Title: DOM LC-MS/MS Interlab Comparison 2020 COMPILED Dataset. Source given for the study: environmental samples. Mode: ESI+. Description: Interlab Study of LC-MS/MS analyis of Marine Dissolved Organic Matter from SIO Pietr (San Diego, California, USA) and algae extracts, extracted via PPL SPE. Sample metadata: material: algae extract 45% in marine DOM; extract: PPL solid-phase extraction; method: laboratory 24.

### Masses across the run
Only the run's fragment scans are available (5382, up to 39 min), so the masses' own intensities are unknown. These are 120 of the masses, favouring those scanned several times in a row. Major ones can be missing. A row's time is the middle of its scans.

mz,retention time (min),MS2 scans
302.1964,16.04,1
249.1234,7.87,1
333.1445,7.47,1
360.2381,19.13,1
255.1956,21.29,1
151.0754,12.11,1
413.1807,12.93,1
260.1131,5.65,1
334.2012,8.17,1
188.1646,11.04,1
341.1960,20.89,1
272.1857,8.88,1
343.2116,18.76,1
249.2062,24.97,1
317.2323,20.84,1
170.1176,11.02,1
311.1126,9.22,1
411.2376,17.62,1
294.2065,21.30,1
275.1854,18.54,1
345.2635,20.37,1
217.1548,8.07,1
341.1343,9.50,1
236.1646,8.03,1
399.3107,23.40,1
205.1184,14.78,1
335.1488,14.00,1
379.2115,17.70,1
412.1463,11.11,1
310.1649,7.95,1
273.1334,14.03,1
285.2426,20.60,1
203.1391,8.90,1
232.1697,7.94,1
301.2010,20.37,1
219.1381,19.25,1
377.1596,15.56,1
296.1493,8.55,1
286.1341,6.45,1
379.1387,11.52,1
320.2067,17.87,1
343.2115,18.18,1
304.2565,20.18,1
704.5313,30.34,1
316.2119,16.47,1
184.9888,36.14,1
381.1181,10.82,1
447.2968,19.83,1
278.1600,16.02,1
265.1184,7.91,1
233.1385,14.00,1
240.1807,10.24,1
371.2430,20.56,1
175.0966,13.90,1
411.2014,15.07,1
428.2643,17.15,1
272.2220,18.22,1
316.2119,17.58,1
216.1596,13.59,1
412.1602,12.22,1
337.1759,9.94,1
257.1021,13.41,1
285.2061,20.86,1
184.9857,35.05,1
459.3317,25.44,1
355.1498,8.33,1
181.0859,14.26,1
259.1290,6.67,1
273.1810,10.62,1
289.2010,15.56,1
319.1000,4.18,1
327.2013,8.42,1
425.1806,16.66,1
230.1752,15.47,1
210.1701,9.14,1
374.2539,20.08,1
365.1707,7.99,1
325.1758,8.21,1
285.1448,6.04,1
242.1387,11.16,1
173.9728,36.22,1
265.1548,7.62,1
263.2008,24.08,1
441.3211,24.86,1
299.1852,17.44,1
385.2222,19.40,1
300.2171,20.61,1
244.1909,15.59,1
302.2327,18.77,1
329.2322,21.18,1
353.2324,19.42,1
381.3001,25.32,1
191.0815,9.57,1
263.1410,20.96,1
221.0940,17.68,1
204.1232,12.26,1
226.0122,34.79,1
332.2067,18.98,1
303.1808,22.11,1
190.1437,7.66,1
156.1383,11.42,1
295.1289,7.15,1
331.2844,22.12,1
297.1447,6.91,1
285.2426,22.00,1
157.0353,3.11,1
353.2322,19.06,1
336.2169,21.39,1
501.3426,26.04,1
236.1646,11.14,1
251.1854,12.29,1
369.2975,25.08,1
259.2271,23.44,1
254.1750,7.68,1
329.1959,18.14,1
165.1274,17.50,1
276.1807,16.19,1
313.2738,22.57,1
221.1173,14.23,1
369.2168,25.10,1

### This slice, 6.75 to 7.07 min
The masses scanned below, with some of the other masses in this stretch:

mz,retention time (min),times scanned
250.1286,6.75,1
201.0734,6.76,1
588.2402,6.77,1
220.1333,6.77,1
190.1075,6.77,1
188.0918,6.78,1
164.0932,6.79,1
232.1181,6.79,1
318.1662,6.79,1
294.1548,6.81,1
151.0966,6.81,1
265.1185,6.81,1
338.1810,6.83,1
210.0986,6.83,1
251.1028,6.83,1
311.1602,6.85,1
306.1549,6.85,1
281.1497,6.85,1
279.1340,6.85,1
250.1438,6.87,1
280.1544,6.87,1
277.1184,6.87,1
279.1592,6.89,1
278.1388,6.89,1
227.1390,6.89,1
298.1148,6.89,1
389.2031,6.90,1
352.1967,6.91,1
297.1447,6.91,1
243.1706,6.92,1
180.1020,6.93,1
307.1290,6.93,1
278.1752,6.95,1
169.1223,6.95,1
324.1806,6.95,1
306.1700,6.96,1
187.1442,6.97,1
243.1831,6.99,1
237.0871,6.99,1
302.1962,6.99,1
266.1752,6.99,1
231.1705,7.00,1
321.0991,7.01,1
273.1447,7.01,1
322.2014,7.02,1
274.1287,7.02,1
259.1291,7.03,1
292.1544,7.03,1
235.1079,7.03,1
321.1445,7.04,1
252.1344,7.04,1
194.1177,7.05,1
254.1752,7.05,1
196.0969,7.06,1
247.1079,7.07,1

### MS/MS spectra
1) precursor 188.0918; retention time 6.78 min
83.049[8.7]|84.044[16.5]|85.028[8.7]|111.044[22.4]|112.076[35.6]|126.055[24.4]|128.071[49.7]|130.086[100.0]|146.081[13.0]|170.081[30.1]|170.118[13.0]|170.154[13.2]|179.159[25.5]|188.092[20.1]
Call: The ion is C8H14NO4+.
Fragment ions: 83.049 C5H7O+ | 84.044 C4H6NO+ | 85.028 C4H5O2+ | 111.044 C6H7O2+ loss of C2H7NO2 | 112.076 C6H10NO+ loss of C2H4O3 | 126.055 C6H8NO2+ loss of C2H6O2 | 128.071 C6H10NO2+ loss of C2H4O2 | 130.086 C6H12NO2+ loss of C2H2O2 | 146.081 C6H12NO3+ loss of C2H2O | 170.081 C8H12NO3+ loss of H2O | 188.092 C8H14NO4+ (precursor)

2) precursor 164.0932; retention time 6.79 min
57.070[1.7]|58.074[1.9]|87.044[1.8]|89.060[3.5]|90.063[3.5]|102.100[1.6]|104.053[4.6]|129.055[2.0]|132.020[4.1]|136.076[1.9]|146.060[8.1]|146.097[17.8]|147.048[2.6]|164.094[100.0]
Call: Mass differences fit H2O + NH3 to 129.055. By mass alone: 136.076 C8H10NO+, 89.060 C4H9O2+, 87.044 C4H7O2+, 57.070 C4H9+. No formula scored well. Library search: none.

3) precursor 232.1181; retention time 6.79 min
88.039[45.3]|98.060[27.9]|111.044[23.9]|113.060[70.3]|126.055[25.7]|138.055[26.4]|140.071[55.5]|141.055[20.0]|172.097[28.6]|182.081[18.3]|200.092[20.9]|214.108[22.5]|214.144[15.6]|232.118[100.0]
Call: The ion is C10H18NO5+.
Fragment ions: 88.039 C3H6NO2+ | 98.060 C5H8NO+ | 111.044 C6H7O2+ | 113.060 C6H9O2+ | 126.055 C6H8NO2+ | 138.055 C7H8NO2+ | 140.071 C7H10NO2+ loss of C3H8O3 | 141.055 C7H9O3+ loss of C3H9NO2 | 172.097 C8H14NO3+ loss of C2H4O2 | 182.081 C9H12NO3+ | 200.092 C9H14NO4+ loss of CH4O | 214.108 C10H16NO4+ loss of H2O | 232.118 C10H18NO5+ (precursor)

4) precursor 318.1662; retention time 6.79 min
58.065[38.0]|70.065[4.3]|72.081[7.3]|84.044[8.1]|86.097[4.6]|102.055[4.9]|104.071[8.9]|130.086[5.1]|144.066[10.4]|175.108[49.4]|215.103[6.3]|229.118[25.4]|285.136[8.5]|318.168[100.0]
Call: Ion C13H24N3O6+, likely [M+H]+ of C13H23N3O6; structure open.
Fragment ions: 58.065 C3H8N+ | 70.065 C4H8N+ | 72.081 C4H10N+ | 84.044 C4H6NO+ | 86.097 C5H12N+ | 102.055 C4H8NO2+ | 104.071 C4H10NO2+ | 130.086 C6H12NO2+ | 144.066 C6H10NO3+ | 175.108 C7H15N2O3+ | 215.103 C9H15N2O4+ | 229.118 C10H17N2O4+ loss of C3H7NO2 | 318.168 C13H24N3O6+ (precursor)

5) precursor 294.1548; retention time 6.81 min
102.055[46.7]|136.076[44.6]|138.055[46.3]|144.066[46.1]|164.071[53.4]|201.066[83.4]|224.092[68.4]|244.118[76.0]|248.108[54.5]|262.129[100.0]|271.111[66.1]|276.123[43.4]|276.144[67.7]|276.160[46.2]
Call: Ion formula probably C12H24NO7+.
Fragment ions: 102.055 C4H8NO2+ | 136.076 C8H10NO+ | 138.055 C7H8NO2+ | 144.066 C6H10NO3+ | 164.071 C9H10NO2+ | 224.092 C11H14NO4+ | 244.118 C11H18NO5+ | 262.129 C11H20NO6+ loss of CH4O | 276.144 C12H22NO6+ loss of H2O
Chance of each structure for C12H23NO7 [M+H]+: COC1OC(CO)C(O)C(O)C1CC1NCC(O)C1O 20% | none of these 80%

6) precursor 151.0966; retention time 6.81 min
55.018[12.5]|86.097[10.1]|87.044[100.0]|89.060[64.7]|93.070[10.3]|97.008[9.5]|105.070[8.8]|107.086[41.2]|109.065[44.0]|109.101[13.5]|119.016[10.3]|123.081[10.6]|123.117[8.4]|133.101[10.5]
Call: By mass alone: 89.060 C4H9O2+, 86.097 C5H12N+. No formula scored well. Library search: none.

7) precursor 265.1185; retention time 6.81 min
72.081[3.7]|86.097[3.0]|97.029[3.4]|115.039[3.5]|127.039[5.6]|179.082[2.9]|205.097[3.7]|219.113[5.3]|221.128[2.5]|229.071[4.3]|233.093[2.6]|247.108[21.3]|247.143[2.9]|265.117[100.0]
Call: The ion is C13H17N2O4+.
Fragment ions: 72.081 C4H10N+ | 86.097 C5H12N+ | 97.029 C5H5O2+ | 115.039 C5H7O3+ | 127.039 C6H7O3+ | 179.082 C9H11N2O2+ loss of C4H6O2 | 205.097 C11H13N2O2+ loss of C2H4O2 | 219.113 C12H15N2O2+ loss of CH2O2 | 221.128 C12H17N2O2+ loss of CO2 | 233.093 C12H13N2O3+ loss of CH4O | 247.108 C13H15N2O3+ loss of H2O | 265.117 C13H17N2O4+ (precursor)

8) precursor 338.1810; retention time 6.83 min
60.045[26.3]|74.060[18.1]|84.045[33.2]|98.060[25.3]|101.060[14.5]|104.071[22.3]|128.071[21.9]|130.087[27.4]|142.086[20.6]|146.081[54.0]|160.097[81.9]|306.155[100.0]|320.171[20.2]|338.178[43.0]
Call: The ion is C14H28NO8+. Likely class: Organooxygen compounds.
Fragment ions: 60.045 C2H6NO+ | 74.060 C3H8NO+ | 84.045 C4H6NO+ | 98.060 C5H8NO+ | 101.060 C5H9O2+ | 104.071 C4H10NO2+ | 128.071 C6H10NO2+ | 130.087 C6H12NO2+ | 142.086 C7H12NO2+ | 146.081 C6H12NO3+ | 160.097 C7H14NO3+ | 306.155 C13H24NO7+ loss of CH4O | 320.171 C14H26NO7+ loss of H2O | 338.178 C14H28NO8+ (precursor)

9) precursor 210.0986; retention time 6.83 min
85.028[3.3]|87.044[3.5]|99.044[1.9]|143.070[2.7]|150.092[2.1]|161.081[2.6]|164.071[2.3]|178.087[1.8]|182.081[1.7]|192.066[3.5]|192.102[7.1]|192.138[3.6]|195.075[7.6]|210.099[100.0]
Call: Ion formula probably C8H12N5O2+. This spectrum alone may not be enough to confirm it.

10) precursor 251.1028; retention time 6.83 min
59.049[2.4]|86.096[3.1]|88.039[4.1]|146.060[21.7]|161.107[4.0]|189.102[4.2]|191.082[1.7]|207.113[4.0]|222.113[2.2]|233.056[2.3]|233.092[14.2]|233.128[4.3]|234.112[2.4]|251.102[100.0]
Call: The ion is C12H15N2O4+.
Fragment ions: 59.049 C3H7O+ | 88.039 C3H6NO2+ | 146.060 C9H8NO+ | 161.107 C10H13N2+ loss of C2H2O4 | 189.102 C11H13N2O+ loss of CH2O3 | 191.082 C10H11N2O2+ loss of C2H4O2 | 207.113 C11H15N2O2+ loss of CO2 | 233.092 C12H13N2O3+ loss of H2O | 251.102 C12H15N2O4+ (precursor)

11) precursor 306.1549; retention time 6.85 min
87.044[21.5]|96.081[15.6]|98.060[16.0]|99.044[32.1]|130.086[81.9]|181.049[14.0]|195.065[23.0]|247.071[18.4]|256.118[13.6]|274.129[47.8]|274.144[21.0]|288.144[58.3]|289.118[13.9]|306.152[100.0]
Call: Ion formula probably C13H24NO7+.
Fragment ions: 87.044 C4H7O2+ | 96.081 C6H10N+ | 98.060 C5H8NO+ | 99.044 C5H7O2+ | 130.086 C6H12NO2+ | 195.065 C10H11O4+ | 256.118 C12H18NO5+ | 274.129 C12H20NO6+ loss of CH4O | 288.144 C13H22NO6+ loss of H2O | 306.152 C13H24NO7+ (precursor)

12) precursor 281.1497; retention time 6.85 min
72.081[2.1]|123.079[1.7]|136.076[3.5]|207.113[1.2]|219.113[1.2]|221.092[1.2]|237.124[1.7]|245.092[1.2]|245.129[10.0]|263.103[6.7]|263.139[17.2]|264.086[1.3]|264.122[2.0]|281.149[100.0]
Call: The ion is C14H21N2O4+.
Fragment ions: 72.081 C4H10N+ | 136.076 C8H10NO+ | 207.113 C11H15N2O2+ loss of C3H6O2 | 219.113 C12H15N2O2+ loss of C2H6O2 | 221.092 C11H13N2O3+ loss of C3H8O | 237.124 C12H17N2O3+ loss of C2H4O | 245.129 C14H17N2O2+ loss of 2 H2O | 263.139 C14H19N2O3+ loss of H2O | 281.149 C14H21N2O4+ (precursor)

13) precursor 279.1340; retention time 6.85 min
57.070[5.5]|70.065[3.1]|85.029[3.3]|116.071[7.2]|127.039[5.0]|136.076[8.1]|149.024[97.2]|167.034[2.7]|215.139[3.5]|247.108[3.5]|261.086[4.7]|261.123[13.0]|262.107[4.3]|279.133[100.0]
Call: The ion is C14H19N2O4+.
Fragment ions: 57.070 C4H9+ | 116.071 C5H10NO2+ | 127.039 C6H7O3+ | 136.076 C8H10NO+ | 149.024 C8H5O3+ | 261.123 C14H17N2O3+ loss of H2O | 262.107 C14H16NO4+ loss of NH3 | 279.133 C14H19N2O4+ (precursor)

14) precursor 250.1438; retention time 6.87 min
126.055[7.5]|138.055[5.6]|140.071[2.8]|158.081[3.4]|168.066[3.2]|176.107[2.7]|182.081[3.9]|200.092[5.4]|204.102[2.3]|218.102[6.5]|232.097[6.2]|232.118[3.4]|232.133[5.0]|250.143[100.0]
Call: The ion is C14H20NO3+.
Fragment ions: 126.055 C6H8NO2+ | 138.055 C7H8NO2+ | 140.071 C7H10NO2+ | 158.081 C7H12NO3+ loss of C7H8 | 168.066 C8H10NO3+ loss of C6H10 | 176.107 C11H14NO+ loss of C3H6O2 | 182.081 C9H12NO3+ loss of C5H8 | 204.102 C12H14NO2+ loss of C2H6O | 232.133 C14H18NO2+ loss of H2O | 250.143 C14H20NO3+ (precursor)

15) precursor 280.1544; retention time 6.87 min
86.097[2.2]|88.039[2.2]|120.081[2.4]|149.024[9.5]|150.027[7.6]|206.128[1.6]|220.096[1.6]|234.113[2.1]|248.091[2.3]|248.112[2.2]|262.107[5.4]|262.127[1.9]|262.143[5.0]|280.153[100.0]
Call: The ion is C15H22NO4+.
Fragment ions: 86.097 C5H12N+ | 88.039 C3H6NO2+ | 120.081 C8H10N+ | 149.024 C8H5O3+ | 220.096 C12H14NO3+ loss of C3H8O | 234.113 C13H16NO3+ loss of C2H6O | 262.143 C15H20NO3+ loss of H2O | 280.153 C15H22NO4+ (precursor)

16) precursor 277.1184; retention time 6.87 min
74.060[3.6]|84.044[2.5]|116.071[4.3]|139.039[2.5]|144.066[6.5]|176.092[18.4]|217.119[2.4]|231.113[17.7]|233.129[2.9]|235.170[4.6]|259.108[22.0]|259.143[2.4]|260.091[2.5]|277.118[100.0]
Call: Ion C14H17N2O4+, likely [M+H]+ of C14H16N2O4; structure open.
Fragment ions: 74.060 C3H8NO+ | 84.044 C4H6NO+ | 116.071 C5H10NO2+ | 139.039 C7H7O3+ | 144.066 C6H10NO3+ | 231.113 C13H15N2O2+ loss of CH2O2 | 233.129 C13H17N2O2+ loss of CO2 | 259.108 C14H15N2O3+ loss of H2O | 260.091 C14H14NO4+ loss of NH3 | 277.118 C14H17N2O4+ (precursor)

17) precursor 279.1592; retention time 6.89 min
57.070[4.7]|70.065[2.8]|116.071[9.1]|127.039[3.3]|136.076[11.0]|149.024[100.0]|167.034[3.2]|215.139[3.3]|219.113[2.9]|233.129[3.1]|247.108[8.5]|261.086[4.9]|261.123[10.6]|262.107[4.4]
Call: Ion C16H23O4+, likely [M+H]+ of C16H22O4; structure open. Likely class: Benzene and substituted derivatives.
Fragment ions: 57.070 C4H9+ | 149.024 C8H5O3+
Chance of each structure for C16H22O4 [M+H]+: Dibutyl phthalate, CCCCOC(=O)c1ccccc1C(=O)OCCCC 32% | Octyl hydrogen phthalate, CCCCCCCCOC(=O)c1ccccc1C(=O)O 8% | Diisobutyl phthalate, CC(C)COC(=O)c1ccccc1C(=O)OCC(C)C 5% | Butyl isobutyl phthalate, CCCCOC(=O)c1ccccc1C(=O)OCC(C)C 3% | none of these 52%

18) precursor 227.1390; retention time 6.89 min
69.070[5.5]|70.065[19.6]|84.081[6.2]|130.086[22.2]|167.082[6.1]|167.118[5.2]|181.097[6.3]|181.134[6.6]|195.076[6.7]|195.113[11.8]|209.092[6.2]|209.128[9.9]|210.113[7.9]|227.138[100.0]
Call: Ion C11H19N2O3+, likely [M+H]+ of C11H18N2O3; structure open. Likely class: Carboxylic acids and derivatives.
Fragment ions: 69.070 C5H9+ | 70.065 C4H8N+ | 84.081 C5H10N+ | 130.086 C6H12NO2+ loss of C5H7NO | 167.082 C8H11N2O2+ loss of C3H8O | 167.118 C9H15N2O+ loss of C2H4O2 | 181.097 C9H13N2O2+ loss of C2H6O | 181.134 C10H17N2O+ loss of CH2O2 | 195.113 C10H15N2O2+ loss of CH4O | 209.128 C11H17N2O2+ loss of H2O | 210.113 C11H16NO3+ loss of NH3 | 227.138 C11H19N2O3+ (precursor)

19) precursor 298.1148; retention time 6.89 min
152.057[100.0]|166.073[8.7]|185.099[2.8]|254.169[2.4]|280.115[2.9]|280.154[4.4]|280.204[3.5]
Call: The ion is C11H16N5O5+.
Fragment ions: 152.057 C5H6N5O+ | 166.073 C6H8N5O+

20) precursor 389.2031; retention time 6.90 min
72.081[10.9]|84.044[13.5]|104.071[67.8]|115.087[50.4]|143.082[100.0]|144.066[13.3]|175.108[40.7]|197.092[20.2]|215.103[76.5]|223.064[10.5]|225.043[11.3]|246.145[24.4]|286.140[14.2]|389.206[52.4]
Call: Ion C16H29N4O7+, likely [M+H]+ of C16H28N4O7; structure open.
Fragment ions: 72.081 C4H10N+ | 84.044 C4H6NO+ | 104.071 C4H10NO2+ | 115.087 C5H11N2O+ | 143.082 C6H11N2O2+ | 144.066 C6H10NO3+ | 175.108 C7H15N2O3+ | 197.092 C9H13N2O3+ | 215.103 C9H15N2O4+ | 246.145 C10H20N3O4+ | 286.140 C12H20N3O5+ | 389.206 C16H29N4O7+ (precursor)

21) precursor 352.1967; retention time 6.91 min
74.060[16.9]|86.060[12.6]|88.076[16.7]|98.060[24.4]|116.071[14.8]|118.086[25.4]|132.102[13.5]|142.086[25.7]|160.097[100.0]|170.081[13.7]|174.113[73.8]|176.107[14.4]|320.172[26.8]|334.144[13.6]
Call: Ion C15H30NO8+, likely [M+H]+ of C15H29NO8; structure open. Likely class: Organooxygen compounds.
Fragment ions: 74.060 C3H8NO+ | 86.060 C4H8NO+ | 88.076 C4H10NO+ | 98.060 C5H8NO+ | 116.071 C5H10NO2+ | 118.086 C5H12NO2+ | 132.102 C6H14NO2+ | 142.086 C7H12NO2+ | 160.097 C7H14NO3+ | 170.081 C8H12NO3+ | 174.113 C8H16NO3+ | 176.107 C11H14NO+

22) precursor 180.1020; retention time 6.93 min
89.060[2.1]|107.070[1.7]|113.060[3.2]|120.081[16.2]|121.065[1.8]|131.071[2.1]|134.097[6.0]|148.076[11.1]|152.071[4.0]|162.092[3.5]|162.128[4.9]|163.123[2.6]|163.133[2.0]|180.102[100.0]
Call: Ion C10H14NO2+, likely [M+H]+ of C10H13NO2; structure open.
Fragment ions: 113.060 C6H9O2+ loss of C4H5N | 120.081 C8H10N+ loss of C2H4O2 | 121.065 C8H9O+ loss of C2H5NO | 134.097 C9H12N+ loss of CH2O2 | 148.076 C9H10NO+ loss of CH4O | 152.071 C8H10NO2+ loss of C2H4 | 162.092 C10H12NO+ loss of H2O | 180.102 C10H14NO2+ (precursor)

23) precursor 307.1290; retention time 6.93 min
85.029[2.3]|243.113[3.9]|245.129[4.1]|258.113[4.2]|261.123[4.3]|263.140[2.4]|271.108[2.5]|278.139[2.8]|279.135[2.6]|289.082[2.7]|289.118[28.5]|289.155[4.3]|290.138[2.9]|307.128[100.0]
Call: The ion is C15H19N2O5+.
Fragment ions: 85.029 C4H5O2+ | 243.113 C14H15N2O2+ loss of CH2O2 + H2O | 245.129 C14H17N2O2+ loss of CH2O3 | 261.123 C14H17N2O3+ loss of CH2O2 | 263.140 C14H19N2O3+ loss of CO2 | 271.108 C15H15N2O3+ loss of 2 H2O | 279.135 C14H19N2O4+ loss of CO | 289.118 C15H17N2O4+ loss of H2O | 307.128 C15H19N2O5+ (precursor)

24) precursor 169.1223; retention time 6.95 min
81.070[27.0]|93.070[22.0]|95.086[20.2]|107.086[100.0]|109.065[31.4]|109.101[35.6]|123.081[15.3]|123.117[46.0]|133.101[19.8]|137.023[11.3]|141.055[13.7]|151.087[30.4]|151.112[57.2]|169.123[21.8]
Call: Ion C10H17O2+, likely [M+H]+ of C10H16O2; structure open.
Fragment ions: 81.070 C6H9+ loss of C4H8O2 | 93.070 C7H9+ loss of C3H8O2 | 95.086 C7H11+ loss of C3H6O2 | 107.086 C8H11+ loss of C2H6O2 | 109.065 C7H9O+ loss of C3H8O | 109.101 C8H13+ loss of C2H4O2 | 123.081 C8H11O+ loss of C2H6O | 123.117 C9H15+ loss of CH2O2 | 133.101 C10H13+ loss of 2 H2O | 151.112 C10H15O+ loss of H2O | 169.123 C10H17O2+ (precursor)

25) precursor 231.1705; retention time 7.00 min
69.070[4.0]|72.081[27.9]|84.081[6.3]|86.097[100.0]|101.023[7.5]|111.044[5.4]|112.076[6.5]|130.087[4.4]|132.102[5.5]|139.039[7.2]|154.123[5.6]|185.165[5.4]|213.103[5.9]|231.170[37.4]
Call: Ion C11H23N2O3+, likely [M+H]+ of C11H22N2O3; structure open.
Fragment ions: 69.070 C5H9+ | 72.081 C4H10N+ | 84.081 C5H10N+ | 86.097 C5H12N+ | 101.023 C4H5O3+ | 111.044 C6H7O2+ | 112.076 C6H10NO+ | 130.087 C6H12NO2+ | 132.102 C6H14NO2+ loss of C5H9NO | 154.123 C9H16NO+ loss of C2H7NO2 | 185.165 C10H21N2O+ loss of CH2O2 | 231.170 C11H23N2O3+ (precursor)

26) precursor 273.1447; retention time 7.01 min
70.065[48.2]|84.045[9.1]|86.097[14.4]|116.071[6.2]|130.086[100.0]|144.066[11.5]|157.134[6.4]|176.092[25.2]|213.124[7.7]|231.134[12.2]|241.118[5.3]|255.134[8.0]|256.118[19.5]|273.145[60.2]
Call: Ion C12H21N2O5+, likely [M+H]+ of C12H20N2O5; structure open. Likely class: Carboxylic acids and derivatives.
Fragment ions: 70.065 C4H8N+ | 84.045 C4H6NO+ | 86.097 C5H12N+ | 116.071 C5H10NO2+ | 130.086 C6H12NO2+ | 144.066 C6H10NO3+ | 157.134 C8H17N2O+ | 176.092 C7H14NO4+ loss of C5H7NO | 213.124 C10H17N2O3+ loss of C2H4O2 | 231.134 C10H19N2O4+ loss of C2H2O | 241.118 C11H17N2O4+ loss of CH4O | 255.134 C12H19N2O4+ loss of H2O | 256.118 C12H18NO5+ loss of NH3 | 273.145 C12H21N2O5+ (precursor)
Chance of each structure for C12H20N2O5 [M+H]+: COC(=O)C(N)CCC(=O)N1CCCC1C(=O)OC (in silico) 17% | none of these 83%

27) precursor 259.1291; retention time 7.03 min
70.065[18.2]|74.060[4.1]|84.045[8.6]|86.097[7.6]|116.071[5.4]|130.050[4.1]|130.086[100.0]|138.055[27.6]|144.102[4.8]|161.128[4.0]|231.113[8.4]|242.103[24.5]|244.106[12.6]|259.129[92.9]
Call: The ion is C11H19N2O5+. Likely class: Carboxylic acids and derivatives.
Fragment ions: 70.065 C4H8N+ | 74.060 C3H8NO+ | 84.045 C4H6NO+ | 86.097 C5H12N+ | 116.071 C5H10NO2+ | 130.050 C5H8NO3+ | 130.086 C6H12NO2+ | 138.055 C7H8NO2+ | 144.102 C7H14NO2+ | 161.128 C7H17N2O2+ loss of C4H2O3 | 242.103 C11H16NO5+ loss of NH3 | 244.106 C10H16N2O5+• | 259.129 C11H19N2O5+ (precursor)

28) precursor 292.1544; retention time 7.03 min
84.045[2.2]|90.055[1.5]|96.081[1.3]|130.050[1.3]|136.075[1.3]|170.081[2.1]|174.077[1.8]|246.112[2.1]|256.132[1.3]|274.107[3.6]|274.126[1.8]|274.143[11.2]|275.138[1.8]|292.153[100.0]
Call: The ion is C16H22NO4+.
Fragment ions: 84.045 C4H6NO+ | 90.055 C3H8NO2+ | 96.081 C6H10N+ | 130.050 C5H8NO3+ | 136.075 C8H10NO+ | 170.081 C8H12NO3+ | 174.077 C7H12NO4+ | 246.112 C14H16NO3+ loss of C2H6O | 274.143 C16H20NO3+ loss of H2O | 292.153 C16H22NO4+ (precursor)

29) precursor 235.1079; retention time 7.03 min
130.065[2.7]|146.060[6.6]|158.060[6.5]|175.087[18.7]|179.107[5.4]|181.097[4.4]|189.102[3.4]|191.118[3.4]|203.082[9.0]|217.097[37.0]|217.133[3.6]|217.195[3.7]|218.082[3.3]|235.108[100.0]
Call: The ion is C12H15N2O3+.
Fragment ions: 130.065 C9H8N+ | 146.060 C9H8NO+ loss of C3H7NO2 | 158.060 C10H8NO+ loss of C2H7NO2 | 175.087 C10H11N2O+ loss of C2H4O2 | 179.107 C11H15O2+ loss of CN2O | 181.097 C9H13N2O2+ loss of C3H2O | 189.102 C11H13N2O+ loss of CH2O2 | 191.118 C11H15N2O+ loss of CO2 | 203.082 C11H11N2O2+ loss of CH4O | 217.097 C12H13N2O2+ loss of H2O | 218.082 C12H12NO3+ loss of NH3 | 235.108 C12H15N2O3+ (precursor)

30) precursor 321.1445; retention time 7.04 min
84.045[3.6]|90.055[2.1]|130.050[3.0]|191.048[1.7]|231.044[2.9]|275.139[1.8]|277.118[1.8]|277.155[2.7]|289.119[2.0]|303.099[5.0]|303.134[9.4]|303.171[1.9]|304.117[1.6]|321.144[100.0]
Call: Ion C16H21N2O5+, likely [M+H]+ of C16H20N2O5; structure open. This scan alone may not settle the call.
Fragment ions: 84.045 C4H6NO+ | 90.055 C3H8NO2+ | 130.050 C5H8NO3+ | 275.139 C15H19N2O3+ loss of CH2O2 | 277.155 C15H21N2O3+ loss of CO2 | 289.119 C15H17N2O4+ loss of CH4O | 303.134 C16H19N2O4+ loss of H2O | 304.117 C16H18NO5+ loss of NH3 | 321.144 C16H21N2O5+ (precursor)

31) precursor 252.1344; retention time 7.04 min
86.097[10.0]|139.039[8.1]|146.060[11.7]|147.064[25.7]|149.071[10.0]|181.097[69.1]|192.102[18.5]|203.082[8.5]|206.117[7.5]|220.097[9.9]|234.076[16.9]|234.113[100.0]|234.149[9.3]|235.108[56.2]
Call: The ion is C12H18N3O3+. Another ion of the same compound would help confirm this.
Fragment ions: 86.097 C5H12N+ | 139.039 C7H7O3+ | 146.060 C9H8NO+ | 149.071 C8H9N2O+ | 181.097 C9H13N2O2+ loss of C3H5NO | 192.102 C11H14NO2+ loss of CH4N2O | 203.082 C11H11N2O2+ | 235.108 C12H15N2O3+ loss of NH3

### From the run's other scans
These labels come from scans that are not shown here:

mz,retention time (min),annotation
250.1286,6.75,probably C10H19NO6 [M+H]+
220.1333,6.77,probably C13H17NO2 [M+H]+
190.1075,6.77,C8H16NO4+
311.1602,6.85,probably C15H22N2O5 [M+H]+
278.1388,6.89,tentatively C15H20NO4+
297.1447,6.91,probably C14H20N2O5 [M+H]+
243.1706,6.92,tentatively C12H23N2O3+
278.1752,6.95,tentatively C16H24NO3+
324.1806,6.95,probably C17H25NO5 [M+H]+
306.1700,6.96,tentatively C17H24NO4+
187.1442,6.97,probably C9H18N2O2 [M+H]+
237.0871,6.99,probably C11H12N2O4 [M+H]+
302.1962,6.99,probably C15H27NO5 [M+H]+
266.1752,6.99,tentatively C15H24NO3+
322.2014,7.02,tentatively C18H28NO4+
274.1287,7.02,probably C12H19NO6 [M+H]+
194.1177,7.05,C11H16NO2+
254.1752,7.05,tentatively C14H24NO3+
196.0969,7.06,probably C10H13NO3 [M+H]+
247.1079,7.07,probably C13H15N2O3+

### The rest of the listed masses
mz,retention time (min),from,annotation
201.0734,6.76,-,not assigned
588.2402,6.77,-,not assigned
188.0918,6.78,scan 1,C8H14NO4+
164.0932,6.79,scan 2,not assigned
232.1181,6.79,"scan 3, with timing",probably [M+H-H2O]+ of the molecule that gives 250.1286 (C10H19NO6)
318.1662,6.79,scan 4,probably C13H23N3O6 [M+H]+
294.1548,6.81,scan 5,tentatively C12H24NO7+
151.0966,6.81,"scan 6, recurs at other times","not assigned (perhaps background, or a peak's tail)"
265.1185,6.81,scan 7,C13H17N2O4+
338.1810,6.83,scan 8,C14H28NO8+
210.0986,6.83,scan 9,tentatively C8H12N5O2+
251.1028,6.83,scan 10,C12H15N2O4+
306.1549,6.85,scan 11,tentatively C13H24NO7+
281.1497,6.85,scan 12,C14H21N2O4+
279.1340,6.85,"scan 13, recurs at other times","C14H19N2O4+ (perhaps background, or a peak's tail)"
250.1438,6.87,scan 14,C14H20NO3+
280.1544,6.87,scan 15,C15H22NO4+
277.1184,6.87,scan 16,probably C14H16N2O4 [M+H]+
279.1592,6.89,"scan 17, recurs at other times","probably C16H22O4 [M+H]+ (perhaps background, or a peak's tail)"
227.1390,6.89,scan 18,probably C11H18N2O3 [M+H]+
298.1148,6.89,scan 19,C11H16N5O5+
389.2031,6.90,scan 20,probably C16H28N4O7 [M+H]+
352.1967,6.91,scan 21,probably C15H29NO8 [M+H]+
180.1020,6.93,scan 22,probably C10H13NO2 [M+H]+
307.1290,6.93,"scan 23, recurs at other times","C15H19N2O5+ (perhaps background, or a peak's tail)"
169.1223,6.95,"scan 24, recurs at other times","probably C10H16O2 [M+H]+ (perhaps background, or a peak's tail)"
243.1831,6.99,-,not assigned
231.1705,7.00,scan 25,probably C11H22N2O3 [M+H]+
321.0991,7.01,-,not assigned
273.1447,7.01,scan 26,probably C12H20N2O5 [M+H]+
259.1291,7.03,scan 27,C11H19N2O5+
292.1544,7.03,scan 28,C16H22NO4+
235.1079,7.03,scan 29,C12H15N2O3+
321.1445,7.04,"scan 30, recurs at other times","probably C16H20N2O5 [M+H]+ (perhaps background, or a peak's tail)"
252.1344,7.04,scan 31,probably C12H18N3O3+

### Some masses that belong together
- At 6.75 min, 2 masses probably come from one molecule, C10H19NO6: 250.1286 [M+H]+ and 232.1181 [M+H-H2O]+.